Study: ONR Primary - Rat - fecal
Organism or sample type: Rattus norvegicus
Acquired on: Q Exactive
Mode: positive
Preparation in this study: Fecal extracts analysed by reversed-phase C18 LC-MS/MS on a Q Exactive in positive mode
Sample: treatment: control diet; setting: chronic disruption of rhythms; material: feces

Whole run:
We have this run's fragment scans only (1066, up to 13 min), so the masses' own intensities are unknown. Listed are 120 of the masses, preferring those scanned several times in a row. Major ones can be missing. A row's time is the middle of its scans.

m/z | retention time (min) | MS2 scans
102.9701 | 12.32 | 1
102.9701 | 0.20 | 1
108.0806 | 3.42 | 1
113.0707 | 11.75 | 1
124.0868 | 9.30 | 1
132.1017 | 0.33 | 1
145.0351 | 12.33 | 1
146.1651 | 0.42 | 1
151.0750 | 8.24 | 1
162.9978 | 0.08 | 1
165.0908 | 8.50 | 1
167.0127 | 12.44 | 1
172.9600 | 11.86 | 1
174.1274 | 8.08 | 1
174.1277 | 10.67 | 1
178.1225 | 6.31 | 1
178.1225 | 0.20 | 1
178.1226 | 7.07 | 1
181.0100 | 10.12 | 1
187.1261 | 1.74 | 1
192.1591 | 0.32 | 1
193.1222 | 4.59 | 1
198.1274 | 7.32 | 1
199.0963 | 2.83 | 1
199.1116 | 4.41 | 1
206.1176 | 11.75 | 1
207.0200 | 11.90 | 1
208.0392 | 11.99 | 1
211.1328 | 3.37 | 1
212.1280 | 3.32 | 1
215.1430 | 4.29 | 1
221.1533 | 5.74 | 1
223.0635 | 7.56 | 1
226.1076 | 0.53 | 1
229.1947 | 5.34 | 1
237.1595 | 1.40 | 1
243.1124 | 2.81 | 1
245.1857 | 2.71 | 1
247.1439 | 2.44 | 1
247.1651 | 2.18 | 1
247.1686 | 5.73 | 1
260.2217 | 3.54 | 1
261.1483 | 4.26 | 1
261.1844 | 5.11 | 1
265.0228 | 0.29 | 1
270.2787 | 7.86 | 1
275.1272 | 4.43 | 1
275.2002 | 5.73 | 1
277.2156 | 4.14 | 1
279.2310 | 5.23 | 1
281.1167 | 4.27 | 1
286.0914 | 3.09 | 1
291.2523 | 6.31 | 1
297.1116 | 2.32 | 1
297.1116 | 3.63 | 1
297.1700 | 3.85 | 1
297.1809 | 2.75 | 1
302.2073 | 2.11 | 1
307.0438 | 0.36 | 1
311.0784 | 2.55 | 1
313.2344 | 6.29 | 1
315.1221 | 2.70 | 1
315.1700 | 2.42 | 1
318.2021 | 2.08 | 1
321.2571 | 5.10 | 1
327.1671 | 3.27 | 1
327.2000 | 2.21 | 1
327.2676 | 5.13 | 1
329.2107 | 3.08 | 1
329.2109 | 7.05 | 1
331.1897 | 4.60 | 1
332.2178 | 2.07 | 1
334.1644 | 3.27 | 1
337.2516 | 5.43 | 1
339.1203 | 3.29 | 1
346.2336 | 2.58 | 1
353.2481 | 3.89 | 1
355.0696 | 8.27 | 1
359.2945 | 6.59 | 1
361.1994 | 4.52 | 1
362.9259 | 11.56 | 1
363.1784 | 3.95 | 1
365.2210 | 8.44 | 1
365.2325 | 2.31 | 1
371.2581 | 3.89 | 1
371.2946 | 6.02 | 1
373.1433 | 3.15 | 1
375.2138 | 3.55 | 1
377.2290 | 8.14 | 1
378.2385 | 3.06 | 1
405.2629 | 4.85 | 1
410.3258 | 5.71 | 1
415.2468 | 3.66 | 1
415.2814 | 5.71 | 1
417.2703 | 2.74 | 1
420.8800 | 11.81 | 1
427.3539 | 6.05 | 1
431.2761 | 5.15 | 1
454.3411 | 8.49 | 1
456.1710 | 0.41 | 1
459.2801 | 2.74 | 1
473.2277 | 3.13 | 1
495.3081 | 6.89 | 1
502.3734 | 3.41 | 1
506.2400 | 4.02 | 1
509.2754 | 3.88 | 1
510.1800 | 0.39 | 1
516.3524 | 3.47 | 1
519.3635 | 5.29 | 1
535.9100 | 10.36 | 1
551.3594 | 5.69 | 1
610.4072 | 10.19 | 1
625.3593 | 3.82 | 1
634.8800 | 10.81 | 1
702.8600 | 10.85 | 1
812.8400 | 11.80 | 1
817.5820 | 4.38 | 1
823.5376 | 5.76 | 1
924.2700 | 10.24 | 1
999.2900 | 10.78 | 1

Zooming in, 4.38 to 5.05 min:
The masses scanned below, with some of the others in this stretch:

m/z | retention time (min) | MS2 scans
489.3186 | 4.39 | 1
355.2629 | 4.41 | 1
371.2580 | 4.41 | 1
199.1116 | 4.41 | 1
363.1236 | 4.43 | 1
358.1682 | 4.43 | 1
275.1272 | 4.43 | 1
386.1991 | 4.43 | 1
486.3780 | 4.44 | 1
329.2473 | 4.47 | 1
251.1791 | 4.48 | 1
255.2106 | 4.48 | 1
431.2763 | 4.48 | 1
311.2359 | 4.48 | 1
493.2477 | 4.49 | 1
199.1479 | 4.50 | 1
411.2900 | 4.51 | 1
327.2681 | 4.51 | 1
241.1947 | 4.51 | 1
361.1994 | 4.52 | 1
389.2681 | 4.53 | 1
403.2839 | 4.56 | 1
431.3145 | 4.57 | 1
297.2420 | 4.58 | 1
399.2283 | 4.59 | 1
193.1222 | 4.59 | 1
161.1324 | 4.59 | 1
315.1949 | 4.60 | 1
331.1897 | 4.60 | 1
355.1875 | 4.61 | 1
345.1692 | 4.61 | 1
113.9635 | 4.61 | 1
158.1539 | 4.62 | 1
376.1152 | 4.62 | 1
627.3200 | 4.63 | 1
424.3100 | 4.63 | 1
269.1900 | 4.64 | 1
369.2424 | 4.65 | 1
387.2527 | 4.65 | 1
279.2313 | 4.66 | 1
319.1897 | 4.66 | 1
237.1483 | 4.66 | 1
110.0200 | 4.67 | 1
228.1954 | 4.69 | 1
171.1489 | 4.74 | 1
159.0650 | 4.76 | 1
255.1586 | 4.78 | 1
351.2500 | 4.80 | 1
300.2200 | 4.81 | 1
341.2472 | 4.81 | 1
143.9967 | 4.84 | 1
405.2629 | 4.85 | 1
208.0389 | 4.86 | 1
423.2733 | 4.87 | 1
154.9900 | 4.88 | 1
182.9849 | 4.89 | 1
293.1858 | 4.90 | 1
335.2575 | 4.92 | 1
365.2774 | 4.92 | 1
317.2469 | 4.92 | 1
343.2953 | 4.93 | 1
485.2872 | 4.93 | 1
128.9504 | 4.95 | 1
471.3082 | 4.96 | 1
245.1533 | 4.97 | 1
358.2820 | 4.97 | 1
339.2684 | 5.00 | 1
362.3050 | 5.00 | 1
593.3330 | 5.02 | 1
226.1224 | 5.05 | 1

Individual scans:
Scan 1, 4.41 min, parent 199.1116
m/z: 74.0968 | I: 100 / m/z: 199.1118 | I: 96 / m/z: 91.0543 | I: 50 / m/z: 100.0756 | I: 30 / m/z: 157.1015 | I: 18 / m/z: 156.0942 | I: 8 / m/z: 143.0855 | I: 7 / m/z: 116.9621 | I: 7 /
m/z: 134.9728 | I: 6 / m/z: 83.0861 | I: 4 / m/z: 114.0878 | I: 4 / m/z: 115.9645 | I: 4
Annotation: The ion is C14H15O+. This scan alone may not settle the call.

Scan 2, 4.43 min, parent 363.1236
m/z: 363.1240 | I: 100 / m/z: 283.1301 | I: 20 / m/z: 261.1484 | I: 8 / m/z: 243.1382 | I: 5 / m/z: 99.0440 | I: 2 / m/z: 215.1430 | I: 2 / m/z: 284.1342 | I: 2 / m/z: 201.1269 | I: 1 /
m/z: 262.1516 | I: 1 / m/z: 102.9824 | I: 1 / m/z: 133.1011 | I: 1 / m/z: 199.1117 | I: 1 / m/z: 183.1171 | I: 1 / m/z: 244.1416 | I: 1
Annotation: C17H24NaO5S+; most likely C17H24O5S as [M+Na]+. No structure assigned. This ion alone may not settle the call. Confidence 0.89.
Annotated peaks:
- 99.0440 = C5H7O2+
- 102.9824 = CH4NaO2S+
- 201.1269 = C14H17O+ (loss of C3H7NaO4S)
- 215.1430 = C15H19O+ (loss of C2H5NaO4S)
- 261.1484 = C16H21O3+ (loss of CH3NaO2S)
- 283.1301 = C16H20NaO3+ (loss of CH4O2S)
- 363.1240 = C17H24NaO5S+ precursor

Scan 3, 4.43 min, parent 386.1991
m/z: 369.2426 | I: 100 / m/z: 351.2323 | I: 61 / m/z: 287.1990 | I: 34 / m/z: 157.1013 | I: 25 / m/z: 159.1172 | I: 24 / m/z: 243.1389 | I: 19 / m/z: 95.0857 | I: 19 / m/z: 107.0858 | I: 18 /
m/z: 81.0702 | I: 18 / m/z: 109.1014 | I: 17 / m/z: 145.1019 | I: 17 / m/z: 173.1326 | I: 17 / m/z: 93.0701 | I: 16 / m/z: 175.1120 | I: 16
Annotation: Fragments with one fitting formula: 173.1326 C13H17+, 159.1172 C12H15+, 157.1013 C12H13+, 145.1019 C11H13+, 109.1014 C8H13+, 107.0858 C8H11+, 95.0857 C7H11+, 93.0701 C7H9+, 81.0702 C6H9+. No confident formula. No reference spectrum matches.

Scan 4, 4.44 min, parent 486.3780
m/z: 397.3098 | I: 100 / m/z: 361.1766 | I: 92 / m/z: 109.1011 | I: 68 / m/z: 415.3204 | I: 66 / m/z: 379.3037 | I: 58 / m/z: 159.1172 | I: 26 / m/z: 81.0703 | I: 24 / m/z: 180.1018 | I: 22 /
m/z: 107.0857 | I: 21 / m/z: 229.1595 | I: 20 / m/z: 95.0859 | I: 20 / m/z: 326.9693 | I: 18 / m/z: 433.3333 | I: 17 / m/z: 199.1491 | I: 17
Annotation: Tentative composition C27H52NO6+. Confidence 0.84.
Annotated peaks:
- 81.0703 = C6H9+
- 95.0859 = C7H11+
- 107.0857 = C8H11+
- 109.1011 = C8H13+
- 159.1172 = C12H15+
- 180.1018 = C10H14NO2+
- 199.1491 = C15H19+
- 229.1595 = C16H21O+
- 397.3098 = C27H41O2+
- 415.3204 = C27H43O3+
- 433.3333 = C27H45O4+ (loss of 2 H2O + NH3)

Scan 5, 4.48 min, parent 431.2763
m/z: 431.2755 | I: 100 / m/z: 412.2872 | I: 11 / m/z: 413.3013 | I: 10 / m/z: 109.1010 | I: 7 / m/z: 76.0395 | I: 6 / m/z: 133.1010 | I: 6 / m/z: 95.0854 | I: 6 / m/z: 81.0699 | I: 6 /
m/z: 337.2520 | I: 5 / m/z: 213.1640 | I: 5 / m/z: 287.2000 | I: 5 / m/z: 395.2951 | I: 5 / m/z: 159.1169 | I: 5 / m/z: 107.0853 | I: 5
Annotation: Tentative composition C24H40NaO5+. Confidence 0.80.
Annotated peaks:
- 81.0699 = C6H9+
- 95.0854 = C7H11+
- 107.0853 = C8H11+
- 109.1010 = C8H13+
- 133.1010 = C10H13+
- 159.1169 = C12H15+
- 213.1640 = C16H21+
- 287.2000 = C19H27O2+
- 337.2520 = C24H33O+
- 431.2755 = C24H40NaO5+ precursor

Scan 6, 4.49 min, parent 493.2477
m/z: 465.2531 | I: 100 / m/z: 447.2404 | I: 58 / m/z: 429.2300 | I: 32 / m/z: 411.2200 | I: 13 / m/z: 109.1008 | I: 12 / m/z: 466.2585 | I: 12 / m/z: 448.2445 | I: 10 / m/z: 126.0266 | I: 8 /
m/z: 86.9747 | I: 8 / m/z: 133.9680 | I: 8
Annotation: Precursor loses CO to 465.2531. Fragments with one fitting formula: 109.1008 C8H13+. No confident formula. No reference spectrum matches.

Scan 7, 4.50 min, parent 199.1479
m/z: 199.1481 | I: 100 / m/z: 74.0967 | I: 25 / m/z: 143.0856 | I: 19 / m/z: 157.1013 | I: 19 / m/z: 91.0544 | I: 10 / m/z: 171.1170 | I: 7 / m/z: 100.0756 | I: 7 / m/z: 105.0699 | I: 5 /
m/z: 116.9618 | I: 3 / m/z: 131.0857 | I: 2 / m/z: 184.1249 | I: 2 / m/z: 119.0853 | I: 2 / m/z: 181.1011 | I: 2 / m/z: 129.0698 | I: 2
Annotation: Tentative composition C15H19+. Confidence 0.64.
Annotated peaks:
- 91.0544 = C7H7+ (loss of C8H12)
- 105.0699 = C8H9+ (loss of C7H10)
- 119.0853 = C9H11+ (loss of C6H8)
- 129.0698 = C10H9+ (loss of C5H10)
- 131.0857 = C10H11+ (loss of C5H8)
- 143.0856 = C11H11+ (loss of C4H8)
- 157.1013 = C12H13+ (loss of C3H6)
- 171.1170 = C13H15+ (loss of C2H4)
- 199.1481 = C15H19+ precursor

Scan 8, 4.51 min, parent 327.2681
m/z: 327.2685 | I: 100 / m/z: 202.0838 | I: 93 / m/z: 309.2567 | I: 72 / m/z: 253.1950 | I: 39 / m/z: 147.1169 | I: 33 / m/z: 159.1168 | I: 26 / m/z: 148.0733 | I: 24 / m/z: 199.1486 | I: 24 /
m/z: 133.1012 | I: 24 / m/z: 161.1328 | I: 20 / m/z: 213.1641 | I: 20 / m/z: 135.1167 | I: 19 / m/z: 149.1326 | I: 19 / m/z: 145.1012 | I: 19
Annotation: The ion is C23H35O+. Confidence 0.99. Likely class: Steroids and steroid derivatives.
Annotated peaks:
- 133.1012 = C10H13+ (loss of C13H22O)
- 135.1167 = C10H15+ (loss of C13H20O)
- 145.1012 = C11H13+ (loss of C12H22O)
- 147.1169 = C11H15+ (loss of C12H20O)
- 149.1326 = C11H17+ (loss of C12H18O)
- 159.1168 = C12H15+ (loss of C11H20O)
- 161.1328 = C12H17+ (loss of C11H18O)
- 199.1486 = C15H19+ (loss of C8H16O)
- 213.1641 = C16H21+ (loss of C7H14O)
- 253.1950 = C19H25+ (loss of C4H10O)
- 309.2567 = C23H33+ (loss of H2O)
- 327.2685 = C23H35O+ precursor
Possible structures (probability):
- CC(=O)C(C)C1CCC2C3CC=C4CC(O)CCC4(C)C3CCC12C as [M+H-H2O]+, p=0.08
- C#CC(C)C1CCC2C3CC=C4CC(O)CCC4(C)C3CCC12C as [M+H]+, p=0.07
- other, p=0.85

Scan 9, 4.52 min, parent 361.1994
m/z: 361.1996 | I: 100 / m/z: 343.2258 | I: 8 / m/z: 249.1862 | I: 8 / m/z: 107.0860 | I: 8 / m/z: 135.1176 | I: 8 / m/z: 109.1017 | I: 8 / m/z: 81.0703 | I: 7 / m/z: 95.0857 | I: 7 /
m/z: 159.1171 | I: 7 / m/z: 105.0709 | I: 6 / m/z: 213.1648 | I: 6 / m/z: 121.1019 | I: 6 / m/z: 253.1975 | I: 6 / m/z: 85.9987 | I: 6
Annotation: Tentative composition C21H29O5+. This scan alone may not settle the call. Confidence 0.88.
Annotated peaks:
- 81.0703 = C6H9+
- 95.0857 = C7H11+
- 105.0709 = C8H9+
- 107.0860 = C8H11+
- 109.1017 = C8H13+
- 121.1019 = C9H13+
- 135.1176 = C10H15+
- 159.1171 = C12H15+
- 213.1648 = C16H21+ (loss of C5H8O5)
- 361.1996 = C21H29O5+ precursor

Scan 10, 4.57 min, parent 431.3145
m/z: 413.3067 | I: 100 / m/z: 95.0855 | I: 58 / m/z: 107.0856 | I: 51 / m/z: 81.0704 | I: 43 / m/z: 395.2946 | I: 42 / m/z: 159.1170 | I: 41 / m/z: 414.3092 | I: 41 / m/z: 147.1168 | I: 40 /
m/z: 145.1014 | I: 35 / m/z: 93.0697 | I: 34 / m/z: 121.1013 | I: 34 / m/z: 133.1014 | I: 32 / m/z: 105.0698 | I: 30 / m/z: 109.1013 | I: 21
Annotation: [M+H-2H2O]+ of C27H46O6; probably CC(CCCC(CO)C(=O)O)C1CCC2C3C(O)CC4CC(O)CCC4(C)C3CC(O)C12C or a near isomer. Confidence 0.87. Likely class: Steroids and steroid derivatives.
Annotated peaks:
- 81.0704 = C6H9+
- 93.0697 = C7H9+
- 95.0855 = C7H11+
- 105.0698 = C8H9+
- 107.0856 = C8H11+
- 109.1013 = C8H13+
- 121.1013 = C9H13+
- 133.1014 = C10H13+
- 145.1014 = C11H13+
- 147.1168 = C11H15+
- 159.1170 = C12H15+
- 395.2946 = C27H39O2+ (loss of 2 H2O)
- 413.3067 = C27H41O3+ (loss of H2O)
Possible structures for C27H46O6 [M+H-2H2O]+ (probability):
- CC(CCCC(CO)C(=O)O)C1CCC2C3C(O)CC4CC(O)CCC4(C)C3CC(O)C12C, p=0.31
- CC(CCC(O)C(C)C(=O)O)C1CCC2C3C(O)CC4CC(O)CCC4(C)C3CC(O)C12C, p=0.07
- CC(CC(O)CC(C)C1CCC2C3C(O)CC4CC(O)CCC4(C)C3CC(O)C12C)C(=O)O, p=0.04
- other, p=0.58

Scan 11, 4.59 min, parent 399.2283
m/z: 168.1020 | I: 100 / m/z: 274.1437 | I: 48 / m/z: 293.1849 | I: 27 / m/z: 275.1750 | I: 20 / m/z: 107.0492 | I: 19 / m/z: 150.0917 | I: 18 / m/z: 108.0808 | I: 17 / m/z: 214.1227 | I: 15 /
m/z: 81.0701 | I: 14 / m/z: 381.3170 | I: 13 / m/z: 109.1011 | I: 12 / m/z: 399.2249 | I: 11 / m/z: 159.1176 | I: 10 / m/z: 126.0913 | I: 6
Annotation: C23H31N2O4+; most likely C23H30N2O4 as [M+H]+. No structure assigned. Confidence 0.80.
Annotated peaks:
- 81.0701 = C6H9+
- 107.0492 = C7H7O+
- 108.0808 = C7H10N+
- 109.1011 = C8H13+
- 126.0913 = C7H12NO+
- 150.0917 = C9H12NO+
- 159.1176 = C12H15+
- 168.1020 = C9H14NO2+
- 214.1227 = C14H16NO+ (loss of C9H15NO3)
- 274.1437 = C16H20NO3+ (loss of C7H11NO)
- 275.1750 = C16H23N2O2+ (loss of C7H8O2)
- 399.2249 = C23H31N2O4+ precursor

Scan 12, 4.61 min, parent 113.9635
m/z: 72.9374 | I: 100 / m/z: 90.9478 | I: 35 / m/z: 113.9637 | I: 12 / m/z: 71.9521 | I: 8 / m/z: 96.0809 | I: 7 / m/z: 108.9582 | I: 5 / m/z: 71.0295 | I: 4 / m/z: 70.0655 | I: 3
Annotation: Probably not a sample metabolite as such: iron adduct ion, FeC2H4NO+. Confidence 0.97.

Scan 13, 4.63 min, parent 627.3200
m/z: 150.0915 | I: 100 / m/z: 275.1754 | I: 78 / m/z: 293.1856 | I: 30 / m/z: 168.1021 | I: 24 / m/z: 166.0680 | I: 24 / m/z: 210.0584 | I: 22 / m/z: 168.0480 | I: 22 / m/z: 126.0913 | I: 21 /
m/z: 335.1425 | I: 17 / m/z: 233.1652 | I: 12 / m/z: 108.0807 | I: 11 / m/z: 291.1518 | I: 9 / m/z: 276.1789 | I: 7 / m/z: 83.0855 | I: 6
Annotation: Tentative composition C33H47N4O6S+. Confidence 0.81.
Annotated peaks:
- 83.0855 = C6H11+
- 108.0807 = C7H10N+
- 126.0913 = C7H12NO+
- 150.0915 = C9H12NO+
- 166.0680 = C9H12NS+
- 168.0480 = C8H10NOS+
- 168.1021 = C9H14NO2+
- 210.0584 = C10H12NO2S+
- 233.1652 = C14H21N2O+
- 275.1754 = C16H23N2O2+
- 291.1518 = C16H23N2OS+
- 293.1856 = C16H25N2O3+

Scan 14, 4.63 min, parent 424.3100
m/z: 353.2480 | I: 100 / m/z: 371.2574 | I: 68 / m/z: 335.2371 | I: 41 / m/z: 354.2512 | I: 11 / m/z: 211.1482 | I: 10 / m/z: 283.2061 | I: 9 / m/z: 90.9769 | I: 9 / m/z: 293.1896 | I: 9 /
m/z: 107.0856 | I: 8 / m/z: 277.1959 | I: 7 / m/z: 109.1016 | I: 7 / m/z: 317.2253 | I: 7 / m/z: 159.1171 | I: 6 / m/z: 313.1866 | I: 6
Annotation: Fragments with one fitting formula: 159.1171 C12H15+, 109.1016 C8H13+, 107.0856 C8H11+. No confident formula. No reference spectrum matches.

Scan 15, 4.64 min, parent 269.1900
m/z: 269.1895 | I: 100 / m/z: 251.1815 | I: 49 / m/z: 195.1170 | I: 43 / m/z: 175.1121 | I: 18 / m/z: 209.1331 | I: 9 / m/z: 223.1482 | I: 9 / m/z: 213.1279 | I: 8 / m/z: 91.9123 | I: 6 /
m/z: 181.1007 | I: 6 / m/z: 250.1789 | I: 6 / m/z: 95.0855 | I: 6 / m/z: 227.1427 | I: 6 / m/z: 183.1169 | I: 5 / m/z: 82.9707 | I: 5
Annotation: The ion is C19H25O+. Confidence 1.00.
Annotated peaks:
- 95.0855 = C7H11+ (loss of C12H14O)
- 175.1121 = C12H15O+ (loss of C7H10)
- 181.1007 = C14H13+ (loss of C5H12O)
- 183.1169 = C14H15+ (loss of C5H10O)
- 195.1170 = C15H15+ (loss of C4H10O)
- 209.1331 = C16H17+ (loss of C3H8O)
- 213.1279 = C15H17O+ (loss of C4H8)
- 223.1482 = C17H19+ (loss of C2H6O)
- 227.1427 = C16H19O+ (loss of C3H6)
- 269.1895 = C19H25O+ precursor

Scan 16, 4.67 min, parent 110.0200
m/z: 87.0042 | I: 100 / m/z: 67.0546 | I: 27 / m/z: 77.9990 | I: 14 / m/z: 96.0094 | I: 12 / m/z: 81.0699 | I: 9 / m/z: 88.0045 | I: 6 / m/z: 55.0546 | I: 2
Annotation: No confident formula. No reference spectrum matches.

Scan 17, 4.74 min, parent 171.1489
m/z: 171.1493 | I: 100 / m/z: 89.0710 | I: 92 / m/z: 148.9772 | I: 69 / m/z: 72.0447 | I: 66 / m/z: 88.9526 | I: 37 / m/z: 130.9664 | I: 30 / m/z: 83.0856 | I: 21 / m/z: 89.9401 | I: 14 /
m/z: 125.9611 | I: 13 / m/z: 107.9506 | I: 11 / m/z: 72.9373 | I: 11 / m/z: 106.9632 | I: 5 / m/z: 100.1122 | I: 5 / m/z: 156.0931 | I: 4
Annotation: The ion is C9H19N2O+.

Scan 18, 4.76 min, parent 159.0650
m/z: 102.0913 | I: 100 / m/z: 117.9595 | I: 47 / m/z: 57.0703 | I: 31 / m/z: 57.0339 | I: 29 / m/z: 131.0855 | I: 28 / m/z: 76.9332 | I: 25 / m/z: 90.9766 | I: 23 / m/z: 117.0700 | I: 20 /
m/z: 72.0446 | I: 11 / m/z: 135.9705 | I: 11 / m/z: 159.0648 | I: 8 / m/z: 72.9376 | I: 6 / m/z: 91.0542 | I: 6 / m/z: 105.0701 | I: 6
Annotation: Tentative composition C7H11O4+. This spectrum alone may not be enough to confirm it.

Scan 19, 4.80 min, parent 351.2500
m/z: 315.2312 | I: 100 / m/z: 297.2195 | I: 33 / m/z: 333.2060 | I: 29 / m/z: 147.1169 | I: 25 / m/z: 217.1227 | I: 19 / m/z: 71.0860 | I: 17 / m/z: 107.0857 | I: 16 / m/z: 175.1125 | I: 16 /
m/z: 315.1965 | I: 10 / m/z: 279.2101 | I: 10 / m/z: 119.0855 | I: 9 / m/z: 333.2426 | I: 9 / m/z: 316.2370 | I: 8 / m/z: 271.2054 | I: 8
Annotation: Precursor loses 3 H2O to 297.2195. Fragments with one fitting formula: 147.1169 C11H15+, 119.0855 C9H11+, 107.0857 C8H11+, 71.0860 C5H11+. No confident formula. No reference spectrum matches.

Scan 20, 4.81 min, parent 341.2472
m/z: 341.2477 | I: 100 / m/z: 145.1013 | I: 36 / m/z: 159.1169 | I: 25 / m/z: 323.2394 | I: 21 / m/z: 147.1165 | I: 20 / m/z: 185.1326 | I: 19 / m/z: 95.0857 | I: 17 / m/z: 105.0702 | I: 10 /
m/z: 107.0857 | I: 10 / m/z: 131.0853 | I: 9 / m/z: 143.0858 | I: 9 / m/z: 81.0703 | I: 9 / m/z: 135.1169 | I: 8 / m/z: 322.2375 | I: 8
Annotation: C23H33O2+; most likely C23H36O4 as [M+H-2H2O]+. No structure assigned. Confidence 0.83. Likely class: Steroids and steroid derivatives.
Annotated peaks:
- 81.0703 = C6H9+
- 95.0857 = C7H11+
- 105.0702 = C8H9+
- 107.0857 = C8H11+
- 131.0853 = C10H11+
- 135.1169 = C10H15+
- 143.0858 = C11H11+ (loss of C12H22O2)
- 145.1013 = C11H13+ (loss of C12H20O2)
- 147.1165 = C11H15+ (loss of C12H18O2)
- 159.1169 = C12H15+ (loss of C11H18O2)
- 185.1326 = C14H17+ (loss of C9H16O2)
- 341.2477 = C23H33O2+ precursor

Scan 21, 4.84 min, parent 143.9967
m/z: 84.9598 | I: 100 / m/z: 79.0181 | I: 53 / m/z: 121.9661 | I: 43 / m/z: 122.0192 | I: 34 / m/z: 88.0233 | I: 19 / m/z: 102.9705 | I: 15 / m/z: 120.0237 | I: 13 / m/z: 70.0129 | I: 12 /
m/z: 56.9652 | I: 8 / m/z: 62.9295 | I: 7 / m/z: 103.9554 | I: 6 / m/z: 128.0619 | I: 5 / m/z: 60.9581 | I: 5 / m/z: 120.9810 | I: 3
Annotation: Reads as inorganic or metal-containing ion. This scan alone may not settle the call. Confidence 0.78.

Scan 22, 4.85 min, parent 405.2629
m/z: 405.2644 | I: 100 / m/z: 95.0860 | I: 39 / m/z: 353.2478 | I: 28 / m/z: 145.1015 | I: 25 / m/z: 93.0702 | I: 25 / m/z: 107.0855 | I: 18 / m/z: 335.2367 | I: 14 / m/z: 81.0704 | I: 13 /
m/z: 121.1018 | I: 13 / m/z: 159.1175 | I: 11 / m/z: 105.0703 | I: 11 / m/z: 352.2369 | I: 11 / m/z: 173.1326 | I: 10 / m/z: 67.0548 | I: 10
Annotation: C24H37O5+; most likely C24H36O5 as [M+H]+. No structure assigned. Confidence 0.75.
Annotated peaks:
- 67.0548 = C5H7+
- 81.0704 = C6H9+
- 93.0702 = C7H9+
- 95.0860 = C7H11+
- 105.0703 = C8H9+
- 107.0855 = C8H11+
- 121.1018 = C9H13+
- 145.1015 = C11H13+
- 159.1175 = C12H15+
- 173.1326 = C13H17+
- 405.2644 = C24H37O5+ precursor
Possible structures for C24H36O5 [M+H]+ (probability):
- 3alpha,11-Dihydroxy-12-oxo-5beta-chol-9(11)-en-24-oic Acid, CC(CCC(=O)O)C1CCC2C3CCC4CC(O)CCC4(C)C3=C(O)C(=O)C12C, p=0.06
- 6,7-diketolithocholic acid, CC(CCC(=O)O)C1CCC2C3C(=O)C(=O)C4CC(O)CCC4(C)C3CCC12C, p=0.04
- other, p=0.90

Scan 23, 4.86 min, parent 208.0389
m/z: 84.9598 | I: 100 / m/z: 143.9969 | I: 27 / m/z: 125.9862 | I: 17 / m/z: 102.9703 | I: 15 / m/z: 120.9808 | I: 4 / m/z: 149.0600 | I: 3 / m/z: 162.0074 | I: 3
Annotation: Probably not a sample metabolite as such: calcium adduct ion, CaC7H10N3O2+. Confidence 0.80.

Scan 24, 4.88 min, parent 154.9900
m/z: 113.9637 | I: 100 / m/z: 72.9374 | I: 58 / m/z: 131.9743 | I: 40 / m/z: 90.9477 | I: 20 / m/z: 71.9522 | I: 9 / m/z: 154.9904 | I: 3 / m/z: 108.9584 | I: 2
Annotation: Reads as inorganic or metal-containing ion. Confidence 0.80.

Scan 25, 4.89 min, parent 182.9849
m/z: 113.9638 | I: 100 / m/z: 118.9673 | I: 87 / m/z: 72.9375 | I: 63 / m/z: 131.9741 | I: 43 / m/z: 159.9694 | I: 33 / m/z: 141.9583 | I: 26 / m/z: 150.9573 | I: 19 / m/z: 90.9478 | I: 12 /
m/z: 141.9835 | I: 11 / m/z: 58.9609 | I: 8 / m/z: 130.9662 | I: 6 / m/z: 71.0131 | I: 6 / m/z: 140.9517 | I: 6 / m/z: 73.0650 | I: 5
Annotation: Reads as inorganic or metal-containing ion. Confidence 0.80.

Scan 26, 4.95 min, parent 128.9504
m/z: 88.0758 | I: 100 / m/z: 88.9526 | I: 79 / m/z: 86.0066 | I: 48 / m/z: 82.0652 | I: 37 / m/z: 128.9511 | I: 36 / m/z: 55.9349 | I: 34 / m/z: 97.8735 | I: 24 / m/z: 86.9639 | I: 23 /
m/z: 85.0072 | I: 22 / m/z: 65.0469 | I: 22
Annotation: Probably not a sample metabolite as such: iron adduct ion, FeC2H3NO2+. This scan alone may not settle the call. Confidence 0.95.

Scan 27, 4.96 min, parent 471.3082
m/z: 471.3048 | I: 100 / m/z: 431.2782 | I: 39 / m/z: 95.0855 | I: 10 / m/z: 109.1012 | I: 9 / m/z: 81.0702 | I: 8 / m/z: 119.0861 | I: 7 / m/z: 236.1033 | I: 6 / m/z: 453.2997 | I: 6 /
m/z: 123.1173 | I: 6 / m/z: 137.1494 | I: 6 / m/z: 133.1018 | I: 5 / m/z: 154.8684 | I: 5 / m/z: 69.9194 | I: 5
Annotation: Precursor loses H2O to 453.2997. Candidate ion formulas, none certain: C29H43O5+ 0.77; C27H44NaO5+ 0.17. Under C29H43O5+: assigned product ions: 453.2997 C29H41O4+, 431.2782 C26H39O5+, 133.1018 C10H13+, 123.1173 C9H15+, 119.0861 C9H11+, 109.1012 C8H13+, 95.0855 C7H11+, 81.0702 C6H9+. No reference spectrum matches.

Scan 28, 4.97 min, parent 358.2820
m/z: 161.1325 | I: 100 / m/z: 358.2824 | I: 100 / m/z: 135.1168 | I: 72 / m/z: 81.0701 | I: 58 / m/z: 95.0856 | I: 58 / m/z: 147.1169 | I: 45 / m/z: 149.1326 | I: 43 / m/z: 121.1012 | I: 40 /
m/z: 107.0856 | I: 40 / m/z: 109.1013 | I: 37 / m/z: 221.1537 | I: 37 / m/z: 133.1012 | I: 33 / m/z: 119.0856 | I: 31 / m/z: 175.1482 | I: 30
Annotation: Fragments with one fitting formula: 161.1325 C12H17+, 149.1326 C11H17+, 147.1169 C11H15+, 135.1168 C10H15+, 133.1012 C10H13+, 121.1012 C9H13+, 119.0856 C9H11+, 109.1013 C8H13+, 107.0856 C8H11+, 95.0856 C7H11+, 81.0701 C6H9+. No confident formula. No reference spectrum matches.

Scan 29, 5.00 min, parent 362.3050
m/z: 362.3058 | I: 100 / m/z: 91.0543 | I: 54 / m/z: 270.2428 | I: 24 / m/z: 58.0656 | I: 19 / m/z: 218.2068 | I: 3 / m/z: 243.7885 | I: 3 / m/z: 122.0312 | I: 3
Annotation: [M]+ of C23H40NO2; probably C[N+](C)(CCCCCCCCCCCCCC(=O)O)Cc1ccccc1 or a near isomer. Confidence 0.76. Likely class: Benzene and substituted derivatives.
Annotated peaks:
- 58.0656 = C3H8N+
- 91.0543 = C7H7+
- 270.2428 = C16H32NO2+ (loss of C7H8)
- 362.3058 = C23H40NO2+ precursor

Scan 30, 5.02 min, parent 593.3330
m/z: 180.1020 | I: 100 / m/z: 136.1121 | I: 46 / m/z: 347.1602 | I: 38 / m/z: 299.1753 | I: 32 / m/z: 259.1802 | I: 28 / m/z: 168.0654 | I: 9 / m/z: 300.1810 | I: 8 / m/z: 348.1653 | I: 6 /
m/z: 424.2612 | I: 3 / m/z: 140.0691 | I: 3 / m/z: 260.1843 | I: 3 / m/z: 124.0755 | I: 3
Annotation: [M+H]+ of C33H44N4O6; best candidate, uncertain: Urobilinogen, CCC1=C(C)C(Cc2[nH]c(Cc3[nH]c(CC4NC(=O)C(C)=C4CC)c(C)c3CCC(=O)O)c(CCC(=O)O)c2C)NC1=O. Confidence 0.61. Likely class: Tetrapyrroles and derivatives.
Annotated peaks:
- 136.1121 = C9H14N+
- 168.0654 = C8H10NO3+
- 180.1020 = C10H14NO2+
- 259.1802 = C16H23N2O+
- 299.1753 = C18H23N2O2+
- 347.1602 = C18H23N2O5+
Possible structures for C33H44N4O6 [M+H]+ (probability):
- Urobilinogen, CCC1=C(C)C(Cc2[nH]c(Cc3[nH]c(CC4NC(=O)C(C)=C4CC)c(C)c3CCC(=O)O)c(CCC(=O)O)c2C)NC1=O, p=0.61
- CCC1=C(C)C(Cc2[nH]c(Cc3[nH]c(CC4NC(=O)C(CC)=C4C)c(C)c3CCC(=O)O)c(CCC(=O)O)c2C)NC1=O, p=0.08
- other, p=0.31

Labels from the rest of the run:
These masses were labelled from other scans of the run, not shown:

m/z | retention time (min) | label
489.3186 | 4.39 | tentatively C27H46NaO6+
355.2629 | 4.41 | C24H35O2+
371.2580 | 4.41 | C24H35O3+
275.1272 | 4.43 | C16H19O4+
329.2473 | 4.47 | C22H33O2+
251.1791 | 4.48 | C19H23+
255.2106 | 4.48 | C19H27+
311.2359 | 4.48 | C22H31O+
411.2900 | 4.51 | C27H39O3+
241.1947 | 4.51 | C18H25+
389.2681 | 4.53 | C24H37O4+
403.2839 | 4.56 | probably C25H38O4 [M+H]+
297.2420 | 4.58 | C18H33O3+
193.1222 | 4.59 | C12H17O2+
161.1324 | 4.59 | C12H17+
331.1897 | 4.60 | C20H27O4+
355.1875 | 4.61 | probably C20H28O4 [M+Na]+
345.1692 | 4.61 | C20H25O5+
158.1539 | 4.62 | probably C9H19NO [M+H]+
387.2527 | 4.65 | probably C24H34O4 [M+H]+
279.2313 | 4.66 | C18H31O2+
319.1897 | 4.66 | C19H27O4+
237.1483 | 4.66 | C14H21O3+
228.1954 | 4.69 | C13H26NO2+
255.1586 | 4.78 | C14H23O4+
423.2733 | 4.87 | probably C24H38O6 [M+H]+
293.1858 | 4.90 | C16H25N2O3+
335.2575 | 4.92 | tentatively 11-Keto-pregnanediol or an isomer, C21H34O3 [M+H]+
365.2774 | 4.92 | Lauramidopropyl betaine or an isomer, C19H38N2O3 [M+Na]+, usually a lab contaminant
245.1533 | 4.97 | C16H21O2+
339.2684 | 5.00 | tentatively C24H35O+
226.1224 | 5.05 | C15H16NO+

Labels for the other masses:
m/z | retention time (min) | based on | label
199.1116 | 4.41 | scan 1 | probably C14H15O+
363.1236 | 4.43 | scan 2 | probably C17H24O5S [M+Na]+
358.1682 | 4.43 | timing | probably [M+NH4]+ of the molecule that gives 363.1236 (C17H24O5S)
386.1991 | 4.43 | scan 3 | not assigned
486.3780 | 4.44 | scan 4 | tentatively C27H52NO6+
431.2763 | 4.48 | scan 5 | tentatively C24H40NaO5+
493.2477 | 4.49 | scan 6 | not assigned
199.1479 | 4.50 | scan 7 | tentatively C15H19+
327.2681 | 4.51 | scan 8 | C23H35O+
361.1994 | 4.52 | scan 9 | tentatively C21H29O5+
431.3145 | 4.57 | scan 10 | likely CC(CCCC(CO)C(=O)O)C1CCC2C3C(O)CC4CC(O)CCC4(C)C3CC(O)C12C or an isomer, C27H46O6 [M+H-2H2O]+
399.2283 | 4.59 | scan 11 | probably C23H30N2O4 [M+H]+
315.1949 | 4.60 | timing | probably [M+H-H2O]+ of the molecule that gives 355.1875 (C20H28O4)
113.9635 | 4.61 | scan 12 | probably an iron adduct ion
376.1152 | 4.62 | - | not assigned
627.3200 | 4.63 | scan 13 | tentatively C33H47N4O6S+
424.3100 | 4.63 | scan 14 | not assigned
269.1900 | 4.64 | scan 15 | C19H25O+
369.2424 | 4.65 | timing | probably [M+H-H2O]+ of the molecule that gives 387.2527 (C24H34O4)
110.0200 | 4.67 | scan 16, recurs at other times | not assigned (perhaps background, or a peak's tail)
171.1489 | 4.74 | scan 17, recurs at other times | probably C9H19N2O+ (perhaps background, or a peak's tail)
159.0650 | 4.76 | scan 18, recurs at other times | tentatively C7H11O4+ (perhaps background, or a peak's tail)
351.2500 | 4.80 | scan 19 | not assigned
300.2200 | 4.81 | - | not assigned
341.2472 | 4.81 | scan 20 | probably C23H36O4 [M+H-2H2O]+
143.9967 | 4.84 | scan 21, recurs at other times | probably an inorganic or metal-containing ion (perhaps background, or a peak's tail)
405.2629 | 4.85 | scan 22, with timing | probably [M+H-H2O]+ of the molecule that gives 423.2733 (C24H38O6)
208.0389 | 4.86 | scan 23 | probably a calcium adduct ion
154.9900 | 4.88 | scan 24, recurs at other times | probably an inorganic or metal-containing ion (perhaps background, or a peak's tail)
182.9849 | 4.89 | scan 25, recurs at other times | probably an inorganic or metal-containing ion (perhaps background, or a peak's tail)
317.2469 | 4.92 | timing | probably [M+H-H2O]+ of the molecule that gives 335.2575 (tentatively 11-Keto-pregnanediol or an isomer)
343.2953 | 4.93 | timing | probably [M+H]+ of the molecule that gives 365.2774 (Lauramidopropyl betaine or an isomer), usually a lab contaminant
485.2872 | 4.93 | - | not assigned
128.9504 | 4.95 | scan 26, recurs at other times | probably an iron adduct ion (perhaps background, or a peak's tail)
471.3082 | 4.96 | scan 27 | not assigned
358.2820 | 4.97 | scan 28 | not assigned
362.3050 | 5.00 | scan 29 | likely C[N+](C)(CCCCCCCCCCCCCC(=O)O)Cc1ccccc1 or an isomer, C23H40NO2 [M]+
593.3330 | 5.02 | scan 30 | tentatively Urobilinogen, C33H44N4O6 [M+H]+

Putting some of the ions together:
- At 4.43 min, 2 masses probably come from one molecule, C17H24O5S: 363.1236 [M+Na]+ and 358.1682 [M+NH4]+.
- At 4.61 min, 2 masses probably come from one molecule, C20H28O4: 355.1875 [M+Na]+ and 315.1949 [M+H-H2O]+.
- At 4.65 min, 2 masses probably come from one molecule, C24H34O4: 387.2527 [M+H]+ and 369.2424 [M+H-H2O]+.
- At 4.87 min, 2 masses probably come from one molecule, C24H38O6: 423.2733 [M+H]+ and 405.2629 [M+H-H2O]+.
- At 4.92 min, 2 masses probably come from one molecule, tentatively 11-Keto-pregnanediol or an isomer (C21H34O3): 335.2575 [M+H]+ and 317.2469 [M+H-H2O]+.
- At 4.92 min, 2 masses probably come from one molecule, Lauramidopropyl betaine or an isomer (C19H38N2O3), usually a lab contaminant: 365.2774 [M+Na]+ and 343.2953 [M+H]+.